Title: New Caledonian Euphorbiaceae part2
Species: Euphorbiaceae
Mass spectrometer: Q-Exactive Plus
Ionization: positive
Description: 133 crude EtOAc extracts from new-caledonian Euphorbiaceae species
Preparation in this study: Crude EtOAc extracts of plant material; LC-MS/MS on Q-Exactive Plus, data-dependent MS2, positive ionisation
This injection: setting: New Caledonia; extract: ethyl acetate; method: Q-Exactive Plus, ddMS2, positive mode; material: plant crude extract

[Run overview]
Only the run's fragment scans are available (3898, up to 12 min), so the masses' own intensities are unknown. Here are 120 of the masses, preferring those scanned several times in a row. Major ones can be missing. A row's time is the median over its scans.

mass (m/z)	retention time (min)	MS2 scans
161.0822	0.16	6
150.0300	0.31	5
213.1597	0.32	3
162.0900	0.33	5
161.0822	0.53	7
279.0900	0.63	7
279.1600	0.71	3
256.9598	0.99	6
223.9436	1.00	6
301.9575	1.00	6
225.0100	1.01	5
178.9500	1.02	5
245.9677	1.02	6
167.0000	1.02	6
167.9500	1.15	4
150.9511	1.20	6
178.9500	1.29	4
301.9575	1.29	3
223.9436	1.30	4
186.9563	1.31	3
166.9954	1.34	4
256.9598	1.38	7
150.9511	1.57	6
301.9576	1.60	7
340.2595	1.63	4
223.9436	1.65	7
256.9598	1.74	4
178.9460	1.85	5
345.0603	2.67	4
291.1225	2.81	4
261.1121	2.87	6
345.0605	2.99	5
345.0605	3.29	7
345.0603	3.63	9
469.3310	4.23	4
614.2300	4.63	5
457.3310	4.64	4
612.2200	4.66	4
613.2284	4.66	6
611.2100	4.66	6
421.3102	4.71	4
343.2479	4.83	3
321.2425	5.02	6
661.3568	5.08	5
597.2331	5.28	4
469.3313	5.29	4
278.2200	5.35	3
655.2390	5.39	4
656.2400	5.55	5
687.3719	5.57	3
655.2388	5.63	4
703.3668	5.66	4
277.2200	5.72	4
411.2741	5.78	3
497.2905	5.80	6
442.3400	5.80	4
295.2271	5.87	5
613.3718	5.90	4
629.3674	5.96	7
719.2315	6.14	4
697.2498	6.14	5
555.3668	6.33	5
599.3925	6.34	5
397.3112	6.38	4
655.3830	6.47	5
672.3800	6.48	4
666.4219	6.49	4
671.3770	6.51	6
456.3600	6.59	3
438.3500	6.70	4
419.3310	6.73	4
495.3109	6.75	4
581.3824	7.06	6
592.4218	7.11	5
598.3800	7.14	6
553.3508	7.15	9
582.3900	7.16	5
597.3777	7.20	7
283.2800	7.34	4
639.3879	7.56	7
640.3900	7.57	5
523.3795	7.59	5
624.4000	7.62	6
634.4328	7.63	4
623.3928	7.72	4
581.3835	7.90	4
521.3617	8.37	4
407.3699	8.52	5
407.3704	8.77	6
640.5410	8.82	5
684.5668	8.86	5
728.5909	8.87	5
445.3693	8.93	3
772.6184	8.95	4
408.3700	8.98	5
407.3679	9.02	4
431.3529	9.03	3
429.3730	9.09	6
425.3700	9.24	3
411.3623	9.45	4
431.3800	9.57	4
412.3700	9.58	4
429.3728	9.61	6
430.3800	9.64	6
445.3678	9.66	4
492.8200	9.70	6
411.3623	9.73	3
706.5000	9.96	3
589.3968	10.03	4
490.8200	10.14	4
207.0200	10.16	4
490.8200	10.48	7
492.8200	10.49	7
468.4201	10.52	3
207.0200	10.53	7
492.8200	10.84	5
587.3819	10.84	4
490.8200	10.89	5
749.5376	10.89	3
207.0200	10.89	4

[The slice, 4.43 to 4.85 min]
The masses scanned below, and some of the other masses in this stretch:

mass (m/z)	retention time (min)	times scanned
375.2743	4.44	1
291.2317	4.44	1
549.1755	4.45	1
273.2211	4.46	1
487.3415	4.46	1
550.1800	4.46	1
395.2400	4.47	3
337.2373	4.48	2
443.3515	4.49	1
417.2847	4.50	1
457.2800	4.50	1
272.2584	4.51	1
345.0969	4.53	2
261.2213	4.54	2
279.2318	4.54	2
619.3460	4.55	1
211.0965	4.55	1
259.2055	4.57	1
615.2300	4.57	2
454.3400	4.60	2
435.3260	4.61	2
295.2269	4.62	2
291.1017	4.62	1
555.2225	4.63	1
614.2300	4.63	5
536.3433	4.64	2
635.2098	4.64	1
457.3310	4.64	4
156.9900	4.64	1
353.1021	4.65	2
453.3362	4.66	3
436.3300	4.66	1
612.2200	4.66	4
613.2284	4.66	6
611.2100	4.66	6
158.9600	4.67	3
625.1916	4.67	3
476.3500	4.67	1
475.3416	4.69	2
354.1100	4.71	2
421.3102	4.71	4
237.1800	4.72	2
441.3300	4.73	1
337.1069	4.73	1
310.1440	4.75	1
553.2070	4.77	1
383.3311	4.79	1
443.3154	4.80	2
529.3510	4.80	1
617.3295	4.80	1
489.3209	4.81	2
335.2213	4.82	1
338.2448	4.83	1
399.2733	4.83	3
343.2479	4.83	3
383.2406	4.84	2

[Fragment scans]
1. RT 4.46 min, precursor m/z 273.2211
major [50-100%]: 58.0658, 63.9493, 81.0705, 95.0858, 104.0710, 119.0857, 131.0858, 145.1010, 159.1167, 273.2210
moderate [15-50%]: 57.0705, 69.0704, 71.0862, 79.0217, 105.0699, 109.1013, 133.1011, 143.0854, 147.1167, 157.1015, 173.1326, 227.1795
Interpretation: Fragments with one fitting formula: 173.1326 C13H17+, 159.1167 C12H15+, 157.1015 C12H13+, 143.0854 C11H11+, 131.0858 C10H11+, 119.0857 C9H11+, 109.1013 C8H13+, 105.0699 C8H9+, 95.0858 C7H11+, 81.0705 C6H9+, 71.0862 C5H11+, 69.0704 C5H9+, 58.0658 C3H8N+, 57.0705 C4H9+.

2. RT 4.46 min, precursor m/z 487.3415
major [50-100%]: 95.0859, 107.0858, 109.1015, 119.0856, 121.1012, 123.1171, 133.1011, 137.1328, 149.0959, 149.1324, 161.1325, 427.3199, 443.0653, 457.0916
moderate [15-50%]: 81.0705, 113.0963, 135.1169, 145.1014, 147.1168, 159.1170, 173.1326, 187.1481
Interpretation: Fragments with one fitting formula: 173.1326 C13H17+, 161.1325 C12H17+, 159.1170 C12H15+, 149.1324 C11H17+, 137.1328 C10H17+, 119.0856 C9H11+, 113.0963 C7H13O+, 109.1015 C8H13+, 107.0858 C8H11+, 95.0859 C7H11+, 81.0705 C6H9+.

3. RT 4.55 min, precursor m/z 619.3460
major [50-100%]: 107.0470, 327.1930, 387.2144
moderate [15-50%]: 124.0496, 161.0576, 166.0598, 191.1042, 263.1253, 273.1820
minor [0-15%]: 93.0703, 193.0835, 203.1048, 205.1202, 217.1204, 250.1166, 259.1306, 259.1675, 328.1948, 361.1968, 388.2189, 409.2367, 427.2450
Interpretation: Fragments with one fitting formula: 93.0703 C7H9+.

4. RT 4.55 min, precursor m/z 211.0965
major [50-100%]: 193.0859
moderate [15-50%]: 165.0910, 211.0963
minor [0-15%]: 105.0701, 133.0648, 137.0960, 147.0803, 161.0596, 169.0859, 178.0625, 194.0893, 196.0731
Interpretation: Putatively Methylxanthoxylin (C11H14O4, [M+H]+): COc1cc(OC)c(C(C)=O)c(O)c1C.
Peak formulas, by exact mass: 105.0701 C8H9+; 133.0648 C9H9O+ loss of C2H6O3; 147.0803 C10H11O+ loss of CH2O2 + H2O; 161.0596 C10H9O2+; 165.0910 C10H13O2+ loss of CH2O2; 169.0859 C9H13O3+ loss of C2H2O; 193.0859 C11H13O3+ loss of H2O; 211.0963 C11H15O4+ (precursor)

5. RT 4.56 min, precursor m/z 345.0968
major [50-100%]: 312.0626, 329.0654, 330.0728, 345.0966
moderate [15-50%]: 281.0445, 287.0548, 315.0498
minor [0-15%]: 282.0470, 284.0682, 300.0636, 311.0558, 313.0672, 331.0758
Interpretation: Neutral formula C18H16O7 ([M+H]+); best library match santin, SMILES COc1ccc(-c2oc3cc(O)c(OC)c(O)c3c(=O)c2OC)cc1.
Peak formulas, by exact mass: 281.0445 C16H9O5+; 284.0682 C16H12O5+•; 287.0548 C15H11O6+ loss of C3H6O; 311.0558 C17H11O6+; 312.0626 C17H12O6+•; 315.0498 C16H11O7+ loss of C2H6; 329.0654 C17H13O7+ loss of CH4; 330.0728 C17H14O7+•; 345.0966 C18H17O7+ (precursor)

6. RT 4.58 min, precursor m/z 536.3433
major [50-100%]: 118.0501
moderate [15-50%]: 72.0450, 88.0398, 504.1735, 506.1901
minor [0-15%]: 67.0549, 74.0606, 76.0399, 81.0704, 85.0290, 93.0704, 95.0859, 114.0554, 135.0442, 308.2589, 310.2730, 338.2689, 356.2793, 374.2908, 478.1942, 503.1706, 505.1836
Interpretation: Fragments with one fitting formula: 118.0501 C4H8NO3+, 95.0859 C7H11+, 88.0398 C3H6NO2+, 85.0290 C4H5O2+, 81.0704 C6H9+, 76.0399 C2H6NO2+, 74.0606 C3H8NO+, 72.0450 C3H6NO+.

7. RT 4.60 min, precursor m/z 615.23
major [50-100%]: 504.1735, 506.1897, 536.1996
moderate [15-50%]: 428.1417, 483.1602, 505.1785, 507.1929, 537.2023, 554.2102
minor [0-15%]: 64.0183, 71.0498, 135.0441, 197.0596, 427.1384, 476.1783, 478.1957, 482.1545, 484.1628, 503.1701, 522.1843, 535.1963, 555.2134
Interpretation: Fragments with one fitting formula: 71.0498 C4H7O+, 64.0183 C4H2N+.

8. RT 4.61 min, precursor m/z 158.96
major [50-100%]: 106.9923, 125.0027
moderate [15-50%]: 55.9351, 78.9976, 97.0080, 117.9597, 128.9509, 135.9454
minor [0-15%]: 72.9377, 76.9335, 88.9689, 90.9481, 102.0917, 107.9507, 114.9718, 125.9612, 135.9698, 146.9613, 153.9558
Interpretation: Reads as calcium adduct ion (CaC4H2NO2Na+). (p = 0.69)

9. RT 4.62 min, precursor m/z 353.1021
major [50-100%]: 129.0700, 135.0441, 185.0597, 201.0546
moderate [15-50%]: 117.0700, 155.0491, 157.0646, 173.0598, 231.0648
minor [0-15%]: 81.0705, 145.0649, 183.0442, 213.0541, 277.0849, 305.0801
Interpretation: Fragments with one fitting formula: 129.0700 C10H9+, 117.0700 C9H9+, 81.0705 C6H9+.

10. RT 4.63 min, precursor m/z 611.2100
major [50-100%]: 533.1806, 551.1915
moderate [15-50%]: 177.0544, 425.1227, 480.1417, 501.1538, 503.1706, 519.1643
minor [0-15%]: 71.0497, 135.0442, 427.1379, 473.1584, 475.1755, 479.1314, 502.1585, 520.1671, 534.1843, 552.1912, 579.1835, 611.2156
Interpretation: Fragments with one fitting formula: 71.0497 C4H7O+.

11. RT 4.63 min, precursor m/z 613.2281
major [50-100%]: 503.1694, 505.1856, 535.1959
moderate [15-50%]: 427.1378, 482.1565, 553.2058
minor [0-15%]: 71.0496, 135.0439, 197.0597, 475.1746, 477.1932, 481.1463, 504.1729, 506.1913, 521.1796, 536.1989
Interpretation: Fragments with one fitting formula: 71.0496 C4H7O+.

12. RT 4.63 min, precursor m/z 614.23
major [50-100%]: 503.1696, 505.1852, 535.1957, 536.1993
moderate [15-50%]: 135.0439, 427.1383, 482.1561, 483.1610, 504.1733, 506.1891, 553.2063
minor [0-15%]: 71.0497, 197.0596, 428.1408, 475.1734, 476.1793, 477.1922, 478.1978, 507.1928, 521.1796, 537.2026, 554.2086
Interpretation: Fragments with one fitting formula: 71.0497 C4H7O+.

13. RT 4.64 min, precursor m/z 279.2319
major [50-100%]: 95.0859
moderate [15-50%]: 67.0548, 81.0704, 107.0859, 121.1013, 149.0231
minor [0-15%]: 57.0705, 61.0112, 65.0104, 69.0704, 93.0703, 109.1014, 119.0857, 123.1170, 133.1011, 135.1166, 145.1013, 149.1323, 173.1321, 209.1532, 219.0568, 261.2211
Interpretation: Fragments with one fitting formula: 149.1323 C11H17+, 119.0857 C9H11+, 109.1014 C8H13+, 107.0859 C8H11+, 95.0859 C7H11+, 93.0703 C7H9+, 81.0704 C6H9+, 69.0704 C5H9+, 67.0548 C5H7+, 57.0705 C4H9+.

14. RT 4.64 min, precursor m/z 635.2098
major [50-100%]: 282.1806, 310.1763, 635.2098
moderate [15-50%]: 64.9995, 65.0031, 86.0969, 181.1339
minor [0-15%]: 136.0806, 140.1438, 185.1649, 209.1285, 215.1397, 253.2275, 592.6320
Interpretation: Fragments with one fitting formula: 140.1438 C9H18N+, 86.0969 C5H12N+. Often a marker: 86.0969 (leucine or isoleucine immonium); isomers are possible.

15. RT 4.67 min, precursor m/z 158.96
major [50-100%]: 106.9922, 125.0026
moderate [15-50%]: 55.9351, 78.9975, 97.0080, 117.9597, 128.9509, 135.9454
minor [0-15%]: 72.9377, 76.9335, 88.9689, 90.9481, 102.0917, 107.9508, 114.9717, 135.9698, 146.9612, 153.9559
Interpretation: Reads as calcium adduct ion (CaC4H2NO2Na+). (p = 0.69)

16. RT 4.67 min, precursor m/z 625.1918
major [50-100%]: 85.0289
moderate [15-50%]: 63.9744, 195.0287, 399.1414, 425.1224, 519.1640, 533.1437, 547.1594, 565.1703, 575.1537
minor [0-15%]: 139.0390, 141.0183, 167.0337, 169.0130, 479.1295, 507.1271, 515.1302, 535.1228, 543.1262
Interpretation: Fragments with one fitting formula: 85.0289 C4H5O2+.

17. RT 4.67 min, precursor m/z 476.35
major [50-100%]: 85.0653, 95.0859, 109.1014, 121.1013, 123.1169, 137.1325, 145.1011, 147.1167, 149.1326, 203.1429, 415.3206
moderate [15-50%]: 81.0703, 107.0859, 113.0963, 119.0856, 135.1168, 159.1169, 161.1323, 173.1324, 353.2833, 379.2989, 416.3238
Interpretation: Fragments with one fitting formula: 173.1324 C13H17+, 161.1323 C12H17+, 159.1169 C12H15+, 149.1326 C11H17+, 137.1325 C10H17+, 119.0856 C9H11+, 113.0963 C7H13O+, 109.1014 C8H13+, 107.0859 C8H11+, 95.0859 C7H11+, 85.0653 C5H9O+, 81.0703 C6H9+.

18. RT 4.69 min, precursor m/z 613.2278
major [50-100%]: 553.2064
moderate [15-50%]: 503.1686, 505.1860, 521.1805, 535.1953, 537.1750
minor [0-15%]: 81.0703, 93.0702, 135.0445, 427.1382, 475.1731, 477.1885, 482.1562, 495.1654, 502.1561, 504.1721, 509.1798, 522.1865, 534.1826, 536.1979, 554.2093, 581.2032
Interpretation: Fragments with one fitting formula: 93.0702 C7H9+.

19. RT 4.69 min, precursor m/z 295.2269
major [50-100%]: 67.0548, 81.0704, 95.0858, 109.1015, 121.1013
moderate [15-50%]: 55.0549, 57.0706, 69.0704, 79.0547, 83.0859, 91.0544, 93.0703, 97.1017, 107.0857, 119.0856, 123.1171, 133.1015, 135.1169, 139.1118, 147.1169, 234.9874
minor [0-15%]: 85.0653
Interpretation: Tentative: FA 18:3;O (C18H30O3, [M+H]+).
Peak formulas, by exact mass: 55.0549 C4H7+; 57.0706 C4H9+; 67.0548 C5H7+; 69.0704 C5H9+; 79.0547 C6H7+; 81.0704 C6H9+; 83.0859 C6H11+; 91.0544 C7H7+; 93.0703 C7H9+; 95.0858 C7H11+; 97.1017 C7H13+; 107.0857 C8H11+; 109.1015 C8H13+; 119.0856 C9H11+

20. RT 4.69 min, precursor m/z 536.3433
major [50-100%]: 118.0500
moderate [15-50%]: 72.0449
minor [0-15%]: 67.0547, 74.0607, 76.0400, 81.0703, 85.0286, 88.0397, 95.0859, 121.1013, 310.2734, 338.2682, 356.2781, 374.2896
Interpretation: Fragments with one fitting formula: 118.0500 C4H8NO3+, 95.0859 C7H11+, 88.0397 C3H6NO2+, 85.0286 C4H5O2+, 81.0703 C6H9+, 76.0400 C2H6NO2+, 74.0607 C3H8NO+, 72.0449 C3H6NO+.

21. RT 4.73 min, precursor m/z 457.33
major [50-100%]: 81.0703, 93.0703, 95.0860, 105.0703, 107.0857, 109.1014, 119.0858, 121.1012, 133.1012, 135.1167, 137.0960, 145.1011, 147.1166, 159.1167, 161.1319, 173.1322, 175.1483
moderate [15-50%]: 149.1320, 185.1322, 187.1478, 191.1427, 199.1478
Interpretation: Fragments with one fitting formula: 173.1322 C13H17+, 159.1167 C12H15+, 149.1320 C11H17+, 119.0858 C9H11+, 109.1014 C8H13+, 107.0857 C8H11+, 105.0703 C8H9+, 95.0860 C7H11+, 93.0703 C7H9+, 81.0703 C6H9+.

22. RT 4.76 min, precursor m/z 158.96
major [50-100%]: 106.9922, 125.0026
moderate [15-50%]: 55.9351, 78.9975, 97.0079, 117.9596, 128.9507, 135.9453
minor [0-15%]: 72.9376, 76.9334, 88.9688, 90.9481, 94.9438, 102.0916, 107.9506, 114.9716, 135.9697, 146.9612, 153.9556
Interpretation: Reads as calcium adduct ion (CaC4H2NO2Na+). (p = 0.69)

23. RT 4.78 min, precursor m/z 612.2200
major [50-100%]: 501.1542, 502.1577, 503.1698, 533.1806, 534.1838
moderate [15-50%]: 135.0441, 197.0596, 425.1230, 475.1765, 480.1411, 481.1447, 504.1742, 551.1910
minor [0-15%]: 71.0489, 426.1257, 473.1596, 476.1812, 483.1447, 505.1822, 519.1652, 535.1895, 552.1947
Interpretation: No annotation.

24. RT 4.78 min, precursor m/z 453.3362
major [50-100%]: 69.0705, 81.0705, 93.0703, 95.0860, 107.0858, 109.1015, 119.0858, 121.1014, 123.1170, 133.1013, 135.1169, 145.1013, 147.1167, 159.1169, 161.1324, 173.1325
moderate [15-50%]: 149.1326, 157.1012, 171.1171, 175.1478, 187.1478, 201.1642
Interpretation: Level 2: enoxolone | C30H46O4 | [M+H-H2O]+ | CC1(C(=O)O)CCC2(C)CCC3(C)C(=CC(=O)C4C5(C)CCC(O)C(C)(C)C5CCC43C)C2C1.
Peak formulas, by exact mass: 69.0705 C5H9+; 81.0705 C6H9+; 93.0703 C7H9+; 95.0860 C7H11+; 107.0858 C8H11+; 109.1015 C8H13+; 119.0858 C9H11+; 149.1326 C11H17+; 157.1012 C12H13+; 159.1169 C12H15+; 161.1324 C12H17+; 171.1171 C13H15+; 173.1325 C13H17+; 175.1478 C13H19+; 187.1478 C14H19+; 201.1642 C15H21+

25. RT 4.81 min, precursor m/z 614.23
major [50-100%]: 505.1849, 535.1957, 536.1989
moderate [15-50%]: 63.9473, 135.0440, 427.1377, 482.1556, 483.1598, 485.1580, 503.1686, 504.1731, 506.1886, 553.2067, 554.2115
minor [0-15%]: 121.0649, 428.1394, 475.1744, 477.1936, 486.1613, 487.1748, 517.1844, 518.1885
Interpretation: No annotation.

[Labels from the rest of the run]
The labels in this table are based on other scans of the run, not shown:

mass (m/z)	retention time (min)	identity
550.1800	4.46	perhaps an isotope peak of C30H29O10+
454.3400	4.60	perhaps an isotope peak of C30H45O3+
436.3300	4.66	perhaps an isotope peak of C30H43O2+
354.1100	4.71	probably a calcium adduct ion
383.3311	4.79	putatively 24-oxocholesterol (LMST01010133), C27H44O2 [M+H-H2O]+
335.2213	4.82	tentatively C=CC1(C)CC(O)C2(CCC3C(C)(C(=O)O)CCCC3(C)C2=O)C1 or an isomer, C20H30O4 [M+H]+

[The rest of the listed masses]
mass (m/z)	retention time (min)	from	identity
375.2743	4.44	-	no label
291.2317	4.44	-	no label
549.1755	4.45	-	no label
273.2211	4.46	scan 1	no label
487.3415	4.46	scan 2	no label
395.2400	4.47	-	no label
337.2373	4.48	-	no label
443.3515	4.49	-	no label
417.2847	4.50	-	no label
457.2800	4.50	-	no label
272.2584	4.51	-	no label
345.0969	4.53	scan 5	putatively santin, C18H16O7 [M+H]+
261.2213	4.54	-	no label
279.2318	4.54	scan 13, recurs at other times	no label (perhaps background, or a peak's tail)
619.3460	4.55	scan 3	no label
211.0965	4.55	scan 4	putatively Methylxanthoxylin, C11H14O4 [M+H]+
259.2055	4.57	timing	probably [M+H-2H2O]+ of the molecule that gives 295.2269 (tentatively FA 18:3;O or an isomer)
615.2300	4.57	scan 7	no label
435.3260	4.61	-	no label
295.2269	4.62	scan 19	tentatively FA 18:3;O or an isomer, C18H30O3 [M+H]+
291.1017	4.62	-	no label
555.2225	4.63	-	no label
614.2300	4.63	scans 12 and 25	no label
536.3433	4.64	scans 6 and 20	no label
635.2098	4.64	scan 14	no label
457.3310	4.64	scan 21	no label
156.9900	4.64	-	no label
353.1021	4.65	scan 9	no label
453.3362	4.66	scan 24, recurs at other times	putatively enoxolone, C30H46O4 [M+H-H2O]+ (perhaps background, or a peak's tail)
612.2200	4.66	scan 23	no label
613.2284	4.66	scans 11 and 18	no label
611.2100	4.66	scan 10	no label
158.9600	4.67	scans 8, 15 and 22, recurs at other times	probably a calcium adduct ion (perhaps background, or a peak's tail)
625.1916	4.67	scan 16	no label
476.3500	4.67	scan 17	no label
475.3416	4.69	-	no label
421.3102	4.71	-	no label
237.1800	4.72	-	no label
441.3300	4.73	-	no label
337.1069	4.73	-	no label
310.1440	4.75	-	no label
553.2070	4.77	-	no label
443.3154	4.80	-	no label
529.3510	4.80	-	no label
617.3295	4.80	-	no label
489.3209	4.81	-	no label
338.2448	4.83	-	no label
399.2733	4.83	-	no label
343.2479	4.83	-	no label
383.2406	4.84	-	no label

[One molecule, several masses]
- At 4.62 min, 2 masses probably come from one molecule, tentatively FA 18:3;O or an isomer (C18H30O3): 295.2269 [M+H]+ and 259.2055 [M+H-2H2O]+.